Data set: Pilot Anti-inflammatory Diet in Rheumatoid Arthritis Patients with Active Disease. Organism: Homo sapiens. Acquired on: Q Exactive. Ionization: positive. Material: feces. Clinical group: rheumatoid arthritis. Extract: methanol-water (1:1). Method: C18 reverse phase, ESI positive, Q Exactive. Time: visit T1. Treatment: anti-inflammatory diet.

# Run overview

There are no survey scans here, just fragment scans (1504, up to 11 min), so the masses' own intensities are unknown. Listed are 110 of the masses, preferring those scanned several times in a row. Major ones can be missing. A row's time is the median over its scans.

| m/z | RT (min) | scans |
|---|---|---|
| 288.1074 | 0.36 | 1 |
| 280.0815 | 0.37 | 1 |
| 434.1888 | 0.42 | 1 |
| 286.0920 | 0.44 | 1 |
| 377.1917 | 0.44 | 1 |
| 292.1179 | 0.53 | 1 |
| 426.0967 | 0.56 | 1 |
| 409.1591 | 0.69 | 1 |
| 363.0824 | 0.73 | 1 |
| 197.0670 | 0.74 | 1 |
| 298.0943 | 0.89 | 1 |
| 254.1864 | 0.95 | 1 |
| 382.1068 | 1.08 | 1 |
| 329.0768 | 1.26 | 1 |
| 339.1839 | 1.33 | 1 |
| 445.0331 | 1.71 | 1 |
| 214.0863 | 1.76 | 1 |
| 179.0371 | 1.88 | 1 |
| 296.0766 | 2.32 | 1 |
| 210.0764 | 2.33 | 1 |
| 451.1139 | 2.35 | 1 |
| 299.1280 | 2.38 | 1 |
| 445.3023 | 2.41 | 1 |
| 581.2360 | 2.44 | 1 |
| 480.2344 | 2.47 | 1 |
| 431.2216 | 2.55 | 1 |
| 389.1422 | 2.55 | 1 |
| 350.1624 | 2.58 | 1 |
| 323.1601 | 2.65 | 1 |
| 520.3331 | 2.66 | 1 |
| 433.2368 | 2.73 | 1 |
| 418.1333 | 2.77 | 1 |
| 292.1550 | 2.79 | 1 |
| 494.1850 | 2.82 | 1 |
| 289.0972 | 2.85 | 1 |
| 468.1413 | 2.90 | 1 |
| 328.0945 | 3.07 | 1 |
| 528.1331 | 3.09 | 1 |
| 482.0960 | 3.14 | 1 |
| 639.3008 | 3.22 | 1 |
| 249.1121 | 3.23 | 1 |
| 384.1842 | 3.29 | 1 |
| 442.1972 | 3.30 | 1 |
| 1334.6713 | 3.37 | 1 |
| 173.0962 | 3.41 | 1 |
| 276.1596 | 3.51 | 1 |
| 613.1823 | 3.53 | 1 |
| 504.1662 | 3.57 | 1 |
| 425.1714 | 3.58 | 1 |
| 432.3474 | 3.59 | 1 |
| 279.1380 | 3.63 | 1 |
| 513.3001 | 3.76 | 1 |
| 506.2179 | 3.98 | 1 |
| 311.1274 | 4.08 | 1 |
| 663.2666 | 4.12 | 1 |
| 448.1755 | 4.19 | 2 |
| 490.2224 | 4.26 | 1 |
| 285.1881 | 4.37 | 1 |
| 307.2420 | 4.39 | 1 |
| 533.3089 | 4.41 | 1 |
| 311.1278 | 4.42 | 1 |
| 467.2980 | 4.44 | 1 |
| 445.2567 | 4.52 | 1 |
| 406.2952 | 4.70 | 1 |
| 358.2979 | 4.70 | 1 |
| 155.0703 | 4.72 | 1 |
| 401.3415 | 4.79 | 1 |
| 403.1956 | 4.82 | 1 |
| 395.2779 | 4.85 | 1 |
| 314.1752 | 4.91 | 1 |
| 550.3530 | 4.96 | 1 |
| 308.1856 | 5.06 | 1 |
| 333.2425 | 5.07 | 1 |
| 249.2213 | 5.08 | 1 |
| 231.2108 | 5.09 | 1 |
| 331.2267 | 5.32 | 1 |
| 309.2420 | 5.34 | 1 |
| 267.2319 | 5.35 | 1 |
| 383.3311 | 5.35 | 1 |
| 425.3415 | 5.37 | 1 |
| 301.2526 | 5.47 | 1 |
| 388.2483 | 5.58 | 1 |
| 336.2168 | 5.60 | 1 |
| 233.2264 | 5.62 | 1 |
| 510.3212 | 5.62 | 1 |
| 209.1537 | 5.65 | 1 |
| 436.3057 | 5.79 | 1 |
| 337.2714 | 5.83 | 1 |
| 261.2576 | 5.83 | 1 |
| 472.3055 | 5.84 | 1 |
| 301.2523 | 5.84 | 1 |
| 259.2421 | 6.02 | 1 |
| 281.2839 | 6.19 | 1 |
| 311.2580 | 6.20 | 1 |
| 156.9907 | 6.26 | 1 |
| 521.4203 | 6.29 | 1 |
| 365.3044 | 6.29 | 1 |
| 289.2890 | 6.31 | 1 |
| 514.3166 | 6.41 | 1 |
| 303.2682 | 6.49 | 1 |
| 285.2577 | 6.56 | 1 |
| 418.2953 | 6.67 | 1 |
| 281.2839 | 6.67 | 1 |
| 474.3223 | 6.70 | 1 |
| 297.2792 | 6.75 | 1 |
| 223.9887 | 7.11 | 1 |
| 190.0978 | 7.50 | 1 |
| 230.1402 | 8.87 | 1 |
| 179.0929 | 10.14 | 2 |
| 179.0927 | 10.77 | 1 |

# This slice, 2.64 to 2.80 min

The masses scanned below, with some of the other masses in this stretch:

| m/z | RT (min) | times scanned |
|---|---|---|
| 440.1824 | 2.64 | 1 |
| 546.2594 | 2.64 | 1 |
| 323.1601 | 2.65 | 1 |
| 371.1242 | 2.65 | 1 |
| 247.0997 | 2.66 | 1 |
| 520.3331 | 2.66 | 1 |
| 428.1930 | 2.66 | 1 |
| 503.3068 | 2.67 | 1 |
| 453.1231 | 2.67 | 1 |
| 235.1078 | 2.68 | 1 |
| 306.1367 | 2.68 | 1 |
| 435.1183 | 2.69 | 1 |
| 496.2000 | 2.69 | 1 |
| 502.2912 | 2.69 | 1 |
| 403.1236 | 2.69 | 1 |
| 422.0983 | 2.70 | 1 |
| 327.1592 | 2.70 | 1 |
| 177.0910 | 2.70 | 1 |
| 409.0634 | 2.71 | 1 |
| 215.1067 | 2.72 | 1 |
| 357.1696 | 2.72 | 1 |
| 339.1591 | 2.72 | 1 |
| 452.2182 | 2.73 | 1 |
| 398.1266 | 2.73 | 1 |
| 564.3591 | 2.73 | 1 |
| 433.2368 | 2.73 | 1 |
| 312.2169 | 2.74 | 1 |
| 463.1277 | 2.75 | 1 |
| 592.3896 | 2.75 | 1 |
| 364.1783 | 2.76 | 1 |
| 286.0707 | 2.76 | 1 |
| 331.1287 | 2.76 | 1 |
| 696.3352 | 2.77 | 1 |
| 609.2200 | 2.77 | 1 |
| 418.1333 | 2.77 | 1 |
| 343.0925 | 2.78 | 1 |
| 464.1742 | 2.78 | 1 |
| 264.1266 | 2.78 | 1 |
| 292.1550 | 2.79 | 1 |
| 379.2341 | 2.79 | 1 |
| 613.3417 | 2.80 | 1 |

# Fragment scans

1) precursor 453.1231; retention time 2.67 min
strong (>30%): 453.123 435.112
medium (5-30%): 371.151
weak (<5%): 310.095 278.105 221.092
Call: Ion formula C22H21N4O5S+; adduct and structure open.
Annotated peaks: 453.123: precursor; 435.112: C22H19N4O4S+ (loss of H2O); 371.151: C22H19N4O2+ (loss of H2O3S)

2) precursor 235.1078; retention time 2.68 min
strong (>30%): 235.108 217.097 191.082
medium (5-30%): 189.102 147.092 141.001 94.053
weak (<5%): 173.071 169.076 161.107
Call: [M+H]+ of C12H14N2O3; best candidate, uncertain: 4-(2-hydroxyethyl)-6,7-dimethyl-1H-quinoxaline-2,3-dione, Cc1cc2[nH]c(=O)c(=O)n(CCO)c2cc1C.
Annotated peaks: 235.108: precursor; 217.097: C12H13N2O2+ (loss of H2O); 191.082: C10H11N2O2+ (loss of C2H4O); 189.102: C11H13N2O+ (loss of CH2O2); 173.071: C10H9N2O+ (loss of C2H6O2); 169.076: C11H9N2+; 161.107: C10H13N2+ (loss of C2H2O3); 147.092: C9H11N2+ (loss of C3H4O3)
Ranked candidates for C12H14N2O3 [M+H]+: 4-(2-hydroxyethyl)-6,7-dimethyl-1H-quinoxaline-2,3-dione, Cc1cc2[nH]c(=O)c(=O)n(CCO)c2cc1C (0.55); none of these (0.45)

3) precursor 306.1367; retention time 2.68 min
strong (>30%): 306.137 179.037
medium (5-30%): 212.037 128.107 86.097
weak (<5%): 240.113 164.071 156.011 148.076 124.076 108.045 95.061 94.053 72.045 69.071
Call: Ion C16H21ClN3O+, likely [M+H]+ of C16H20ClN3O; structure open.
Annotated peaks: 306.137: precursor; 179.037: C9H8ClN2+; 148.076: C9H10NO+; 128.107: C7H14NO+; 124.076: C7H10NO+; 108.045: C6H6NO+; 95.061: C5H7N2+; 86.097: C5H12N+; 72.045: C3H6NO+; 69.071: C5H9+
Ranked candidates for C16H20ClN3O [M+H]+: CC(=O)NCCCC(C)Nc1ccnc2cc(Cl)ccc12 (0.19); CC(C)N1CCOCC1c1nc(-c2cccc(Cl)c2)c[nH]1 (0.03); none of these (0.78)

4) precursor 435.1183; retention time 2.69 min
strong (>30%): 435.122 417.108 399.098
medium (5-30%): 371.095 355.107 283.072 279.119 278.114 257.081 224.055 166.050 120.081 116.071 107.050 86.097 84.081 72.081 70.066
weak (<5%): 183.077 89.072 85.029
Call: Losses from the precursor: H2O to 417.108, 2 H2O to 399.098. Fragments with one fitting formula: 166.050 C8H8NO3+, 120.081 C8H10N+, 116.071 C5H10NO2+, 107.050 C7H7O+, 86.097 C5H12N+, 84.081 C5H10N+. Possible markers: 86.097 (leucine or isoleucine immonium). Ranked ion formulas (unconfirmed): C15H23N4O9S+ 0.50.

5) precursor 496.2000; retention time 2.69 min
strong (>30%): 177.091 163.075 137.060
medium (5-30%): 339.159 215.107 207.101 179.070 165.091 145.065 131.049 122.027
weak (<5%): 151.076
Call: Fragments with one fitting formula: 145.065 C10H9O+. Ranked ion formulas (unconfirmed): C24H34NO8S+ 0.45.

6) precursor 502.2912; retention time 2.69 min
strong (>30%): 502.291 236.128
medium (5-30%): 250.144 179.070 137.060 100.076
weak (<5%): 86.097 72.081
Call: Ion formula C27H40N3O6+; adduct and structure open.
Annotated peaks: 502.291: precursor; 250.144: C14H20NO3+; 236.128: C13H18NO3+; 179.070: C10H11O3+; 137.060: C8H9O2+; 100.076: C5H10NO+; 86.097: C5H12N+; 72.081: C4H10N+

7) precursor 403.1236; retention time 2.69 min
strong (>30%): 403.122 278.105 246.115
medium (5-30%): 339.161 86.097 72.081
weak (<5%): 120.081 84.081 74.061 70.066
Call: Fragments with one fitting formula: 120.081 C8H10N+, 86.097 C5H12N+, 84.081 C5H10N+, 72.081 C4H10N+, 70.066 C4H8N+. Possible markers: 86.097 (leucine or isoleucine immonium). Ranked ion formulas (unconfirmed): C21H24ClN2O2S+ 0.13.

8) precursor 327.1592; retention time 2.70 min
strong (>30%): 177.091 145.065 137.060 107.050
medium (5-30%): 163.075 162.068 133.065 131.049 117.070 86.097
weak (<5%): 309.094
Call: Ion formula C20H23O4+; adduct and structure open.
Annotated peaks: 177.091: C11H13O2+; 163.075: C10H11O2+; 145.065: C10H9O+; 137.060: C8H9O2+; 133.065: C9H9O+; 131.049: C9H7O+; 117.070: C9H9+; 107.050: C7H7O+

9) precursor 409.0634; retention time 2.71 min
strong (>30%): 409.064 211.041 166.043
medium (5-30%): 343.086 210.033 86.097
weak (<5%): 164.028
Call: The ion is best explained as C14H11F2N8O3S+.
Annotated peaks: 409.064: precursor; 343.086: C14H9F2N8O+ (loss of H2O2S)

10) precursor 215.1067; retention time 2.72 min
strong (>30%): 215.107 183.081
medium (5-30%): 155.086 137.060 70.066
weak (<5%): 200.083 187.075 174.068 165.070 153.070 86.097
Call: The ion is best explained as C14H15O2+.
Annotated peaks: 215.107: precursor; 187.075: C12H11O2+ (loss of C2H4); 183.081: C13H11O+ (loss of CH4O); 165.070: C13H9+; 155.086: C12H11+ (loss of C2H4O2); 153.070: C12H9+ (loss of C2H6O2); 137.060: C8H9O2+ (loss of C6H6)

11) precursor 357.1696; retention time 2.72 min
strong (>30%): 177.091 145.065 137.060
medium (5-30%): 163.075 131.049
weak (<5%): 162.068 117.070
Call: [M+H-H2O]+ of C21H26O6, probably Hexahydrocurcumin, COc1cc(CCC(=O)CC(O)CCc2ccc(O)c(OC)c2)ccc1O. Likely class: Diarylheptanoids.
Annotated peaks: 177.091: C11H13O2+; 163.075: C10H11O2+; 145.065: C10H9O+; 137.060: C8H9O2+ (*Cc1ccc(O)c(OC)c1); 131.049: C9H7O+; 117.070: C9H9+
Ranked candidates: Hexahydrocurcumin, COc1cc(CCC(=O)CC(O)CCc2ccc(O)c(OC)c2)ccc1O as [M+H-H2O]+ (0.72); Gingerenone A, COc1cc(CCC=CC(=O)CCc2ccc(O)c(OC)c2)ccc1O as [M+H]+ (0.04); none of these (0.24)

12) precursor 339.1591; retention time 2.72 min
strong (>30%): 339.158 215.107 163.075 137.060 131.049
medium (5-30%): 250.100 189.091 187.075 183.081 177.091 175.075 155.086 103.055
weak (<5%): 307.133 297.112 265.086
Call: Appears at about the same time as scan 11, and together they fit one molecule, C21H26O6, as [M+H-H2O]+ there and [M+H-2H2O]+ here. So this ion is probably C21H23O4+.
Annotated peaks: 339.158: precursor; 215.107: C14H15O2+; 189.091: C12H13O2+; 183.081: C13H11O+; 177.091: C11H13O2+; 163.075: C10H11O2+; 155.086: C12H11+; 137.060: C8H9O2+; 131.049: C9H7O+; 103.055: C8H7+

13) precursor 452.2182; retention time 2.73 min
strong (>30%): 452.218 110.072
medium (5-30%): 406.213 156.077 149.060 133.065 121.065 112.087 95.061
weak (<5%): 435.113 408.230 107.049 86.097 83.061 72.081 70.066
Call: Ion formula probably C25H30N3O5+. This ion alone may not settle the call.
Annotated peaks: 452.218: precursor; 408.230: C24H30N3O3+ (loss of CO2); 406.213: C24H28N3O3+ (loss of CH2O2); 156.077: C6H10N3O2+; 149.060: C9H9O2+; 133.065: C9H9O+; 121.065: C8H9O+; 112.087: C5H10N3+; 110.072: C5H8N3+; 107.049: C7H7O+; 95.061: C5H7N2+; 86.097: C5H12N+; 83.061: C4H7N2+; 72.081: C4H10N+; 70.066: C4H8N+

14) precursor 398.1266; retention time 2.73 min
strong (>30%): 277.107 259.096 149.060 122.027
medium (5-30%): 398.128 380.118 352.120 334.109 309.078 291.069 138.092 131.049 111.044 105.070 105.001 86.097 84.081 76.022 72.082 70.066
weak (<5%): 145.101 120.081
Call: Ion C18H24NO7S+, likely [M+H]+ of C18H23NO7S; structure open.
Annotated peaks: 398.128: precursor; 380.118: C18H22NO6S+ (loss of H2O); 334.109: C14H22O7S+•; 291.069: C15H15O4S+; 277.107: C15H17O5+; 259.096: C15H15O4+; 149.060: C9H9O2+; 145.101: C11H13+; 138.092: C8H12NO+; 131.049: C9H7O+; 122.027: C3H8NO2S+; 120.081: C8H10N+; 111.044: C6H7O2+; 105.070: C8H9+; 105.001: C3H5O2S+; 86.097: C5H12N+; 84.081: C5H10N+; 76.022: C2H6NS+; 72.082: C4H10N+; 70.066: C4H8N+

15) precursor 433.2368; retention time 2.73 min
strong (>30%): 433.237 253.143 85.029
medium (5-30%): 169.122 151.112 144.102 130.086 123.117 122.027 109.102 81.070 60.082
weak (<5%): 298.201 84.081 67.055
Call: Ion C20H37N2O6S+, likely [M+H]+ of C20H36N2O6S; structure open.
Annotated peaks: 433.237: precursor; 298.201: C16H28NO4+; 253.143: C14H21O4+; 169.122: C10H17O2+; 151.112: C10H15O+; 144.102: C7H14NO2+; 130.086: C6H12NO2+; 123.117: C9H15+; 122.027: C3H8NO2S+; 109.102: C8H13+; 85.029: C4H5O2+; 84.081: C5H10N+; 81.070: C6H9+; 67.055: C5H7+; 60.082: C3H10N+
Ranked candidates for C20H36N2O6S [M+H]+: CCCCCC=CC(CC(=O)OC(CC(=O)[O-])C[N+](C)(C)C)SCC(N)C(=O)O (in silico) (0.14); CCCCCC=CC(CC(=O)OC(CCC(=O)[O-])[N+](C)(C)C)SCC(N)C(=O)O (in silico) (0.03); none of these (0.83)

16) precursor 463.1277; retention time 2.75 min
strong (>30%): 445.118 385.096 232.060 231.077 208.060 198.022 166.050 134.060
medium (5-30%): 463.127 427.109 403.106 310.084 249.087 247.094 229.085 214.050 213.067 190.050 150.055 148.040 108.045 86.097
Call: Ion C20H23N4O7S+, likely [M+H]+ of C20H22N4O7S; structure open.
Annotated peaks: 463.127: precursor; 445.118: C20H21N4O6S+ (loss of H2O); 427.109: C20H19N4O5S+ (loss of 2 H2O); 385.096: C18H17N4O4S+ (loss of C2H6O3); 249.087: C12H13N2O4+; 213.067: C12H9N2O2+; 208.060: C10H10NO4+; 198.022: C8H8NO3S+; 190.050: C10H8NO3+; 166.050: C8H8NO3+; 150.055: C8H8NO2+; 148.040: C8H6NO2+; 134.060: C8H8NO+; 108.045: C6H6NO+; 86.097: C5H12N+

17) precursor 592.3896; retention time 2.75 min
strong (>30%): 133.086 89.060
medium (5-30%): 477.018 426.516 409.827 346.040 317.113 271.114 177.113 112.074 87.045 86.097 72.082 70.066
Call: Ion formula probably C26H58NO13+.
Annotated peaks: 177.113: C8H17O4+; 133.086: C6H13O3+; 89.060: C4H9O2+; 87.045: C4H7O2+

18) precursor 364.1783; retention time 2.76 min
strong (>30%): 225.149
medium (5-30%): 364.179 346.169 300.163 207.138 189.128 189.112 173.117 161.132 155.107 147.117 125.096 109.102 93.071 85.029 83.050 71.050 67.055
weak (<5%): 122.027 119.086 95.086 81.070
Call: Ion formula C16H30NO6S+; adduct and structure open.
Annotated peaks: 364.179: precursor; 346.169: C16H28NO5S+ (loss of H2O); 300.163: C15H26NO3S+ (loss of CH2O2 + H2O); 225.149: C13H21O3+; 207.138: C13H19O2+; 189.128: C13H17O+; 189.112: C9H17O4+; 173.117: C9H17O3+; 161.132: C12H17+; 155.107: C9H15O2+; 147.117: C11H15+; 125.096: C8H13O+; 122.027: C3H8NO2S+; 119.086: C9H11+; 109.102: C8H13+; 95.086: C7H11+; 93.071: C7H9+; 85.029: C4H5O2+; 83.050: C5H7O+; 81.070: C6H9+; 71.050: C4H7O+; 67.055: C5H7+

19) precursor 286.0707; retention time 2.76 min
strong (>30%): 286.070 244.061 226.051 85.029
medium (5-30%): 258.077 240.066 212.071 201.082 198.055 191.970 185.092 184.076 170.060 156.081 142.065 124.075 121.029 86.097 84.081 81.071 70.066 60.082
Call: Ion C15H12NO5+, likely [M+H]+ of C15H11NO5; structure open.
Annotated peaks: 286.070: precursor; 258.077: C14H12NO4+ (loss of CO); 244.061: C13H10NO4+ (loss of C2H2O); 240.066: C14H10NO3+ (loss of CH2O2); 226.051: C13H8NO3+ (loss of C2H4O2); 212.071: C13H10NO2+ (loss of C2H2O3); 198.055: C12H8NO2+ (loss of C3H4O3); 184.076: C12H10NO+; 170.060: C11H8NO+; 156.081: C11H10N+; 142.065: C10H8N+; 121.029: C7H5O2+; 85.029: C4H5O2+

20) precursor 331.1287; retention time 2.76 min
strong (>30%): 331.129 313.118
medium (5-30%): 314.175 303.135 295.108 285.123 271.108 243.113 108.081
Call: Ion C17H19N2O5+, likely [M+H]+ of C17H18N2O5; structure open.
Annotated peaks: 331.129: precursor; 313.118: C17H17N2O4+ (loss of H2O); 303.135: C16H19N2O4+ (loss of CO); 295.108: C17H15N2O3+ (loss of 2 H2O); 285.123: C16H17N2O3+ (loss of CH2O2); 271.108: C15H15N2O3+ (loss of C2H4O2); 243.113: C14H15N2O2+ (loss of C3H4O3); 108.081: C7H10N+

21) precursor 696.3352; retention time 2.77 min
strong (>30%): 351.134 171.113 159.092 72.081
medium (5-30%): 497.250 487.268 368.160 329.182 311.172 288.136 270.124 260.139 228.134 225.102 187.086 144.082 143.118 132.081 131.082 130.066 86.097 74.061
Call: Ion C34H46N7O9+, likely [M+H]+ of C34H45N7O9; structure open.
Annotated peaks: 487.268: C24H35N6O5+; 368.160: C18H20N6O3+•; 351.134: C20H19N2O4+; 311.172: C14H23N4O4+; 270.124: C15H16N3O2+; 260.139: C14H18N3O2+; 225.102: C14H13N2O+; 187.086: C11H11N2O+; 171.113: C8H15N2O2+; 159.092: C10H11N2+; 144.082: C10H10N+; 143.118: C7H15N2O+; 132.081: C9H10N+; 131.082: C5H11N2O2+; 130.066: C9H8N+; 86.097: C5H12N+; 74.061: C3H8NO+; 72.081: C4H10N+
Ranked candidates for C34H45N7O9 [M+H]+: CC(NC(=O)C(N)C(C)C)C(=O)NCC(=O)NC(C(=O)NC(Cc1c[nH]c2ccccc12)C(=O)NC(Cc1ccc(O)cc1)C(=O)O)C(C)O (0.19); CC(C)C(NC(=O)C(Cc1ccc(O)cc1)NC(=O)C(Cc1c[nH]c2ccccc12)NC(=O)C(N)C(C)O)C(=O)NC(CCC(N)=O)C(=O)O (0.05); none of these (0.76)

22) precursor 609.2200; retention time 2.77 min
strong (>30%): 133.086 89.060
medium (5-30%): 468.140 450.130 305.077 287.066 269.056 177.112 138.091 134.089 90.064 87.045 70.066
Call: Fragments with one fitting formula: 138.091 C8H12NO+, 133.086 C6H13O3+, 89.060 C4H9O2+, 87.045 C4H7O2+. Possible markers: 133.086 (polyethylene glycol unit), 89.060 (polyethylene glycol unit).

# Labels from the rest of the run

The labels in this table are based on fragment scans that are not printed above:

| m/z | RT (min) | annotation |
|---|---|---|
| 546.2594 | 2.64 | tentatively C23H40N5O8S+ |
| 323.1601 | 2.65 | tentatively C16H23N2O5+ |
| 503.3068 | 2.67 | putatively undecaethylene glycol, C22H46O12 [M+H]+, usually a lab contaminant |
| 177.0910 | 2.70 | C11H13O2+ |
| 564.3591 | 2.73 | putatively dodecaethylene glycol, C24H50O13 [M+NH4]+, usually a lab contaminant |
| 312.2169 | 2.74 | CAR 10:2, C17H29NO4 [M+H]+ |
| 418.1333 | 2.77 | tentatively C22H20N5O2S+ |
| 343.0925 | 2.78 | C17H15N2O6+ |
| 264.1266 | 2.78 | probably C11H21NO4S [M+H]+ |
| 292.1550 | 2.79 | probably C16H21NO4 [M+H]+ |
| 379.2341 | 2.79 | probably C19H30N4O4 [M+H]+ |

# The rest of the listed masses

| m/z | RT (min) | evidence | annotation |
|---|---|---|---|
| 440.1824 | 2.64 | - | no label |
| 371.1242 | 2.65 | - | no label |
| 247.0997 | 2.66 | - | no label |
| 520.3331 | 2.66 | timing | probably [M+NH4]+ of the molecule that gives 503.3068 (putatively undecaethylene glycol), usually a lab contaminant |
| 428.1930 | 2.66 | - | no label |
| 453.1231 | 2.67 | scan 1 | C22H21N4O5S+ |
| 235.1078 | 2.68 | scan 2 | tentatively 4-(2-hydroxyethyl)-6,7-dimethyl-1H-quinoxaline-2,3-dione, C12H14N2O3 [M+H]+ |
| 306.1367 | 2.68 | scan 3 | probably C16H20ClN3O [M+H]+ |
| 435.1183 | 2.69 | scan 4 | no label |
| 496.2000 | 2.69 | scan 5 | no label |
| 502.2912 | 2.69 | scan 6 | C27H40N3O6+ |
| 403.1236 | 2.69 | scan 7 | no label |
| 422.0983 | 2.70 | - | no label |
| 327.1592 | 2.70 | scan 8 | C20H23O4+ |
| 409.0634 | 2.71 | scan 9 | C14H11F2N8O3S+ |
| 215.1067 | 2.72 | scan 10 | C14H15O2+ |
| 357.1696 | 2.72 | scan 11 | likely Hexahydrocurcumin, C21H26O6 [M+H-H2O]+ |
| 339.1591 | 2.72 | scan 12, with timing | probably [M+H-2H2O]+ of the molecule that gives 357.1696 (likely Hexahydrocurcumin) |
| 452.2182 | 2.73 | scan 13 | tentatively C25H30N3O5+ |
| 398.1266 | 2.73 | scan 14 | probably C18H23NO7S [M+H]+ |
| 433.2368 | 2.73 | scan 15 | probably C20H36N2O6S [M+H]+ |
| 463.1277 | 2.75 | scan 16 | probably C20H22N4O7S [M+H]+ |
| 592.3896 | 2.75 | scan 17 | tentatively C26H58NO13+ |
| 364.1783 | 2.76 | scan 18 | C16H30NO6S+ |
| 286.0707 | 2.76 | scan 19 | probably C15H11NO5 [M+H]+ |
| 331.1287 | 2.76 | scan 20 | probably C17H18N2O5 [M+H]+ |
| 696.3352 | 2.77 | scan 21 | probably C34H45N7O9 [M+H]+ |
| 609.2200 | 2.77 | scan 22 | no label |
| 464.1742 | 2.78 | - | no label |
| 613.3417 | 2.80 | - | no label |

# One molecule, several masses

- At 2.67 min, 2 masses probably come from one molecule, putatively undecaethylene glycol (C22H46O12), usually a lab contaminant: 503.3068 [M+H]+ and 520.3331 [M+NH4]+.
- At 2.72 min, 2 masses probably come from one molecule, likely Hexahydrocurcumin (C21H26O6): 357.1696 [M+H-H2O]+ and 339.1591 [M+H-2H2O]+.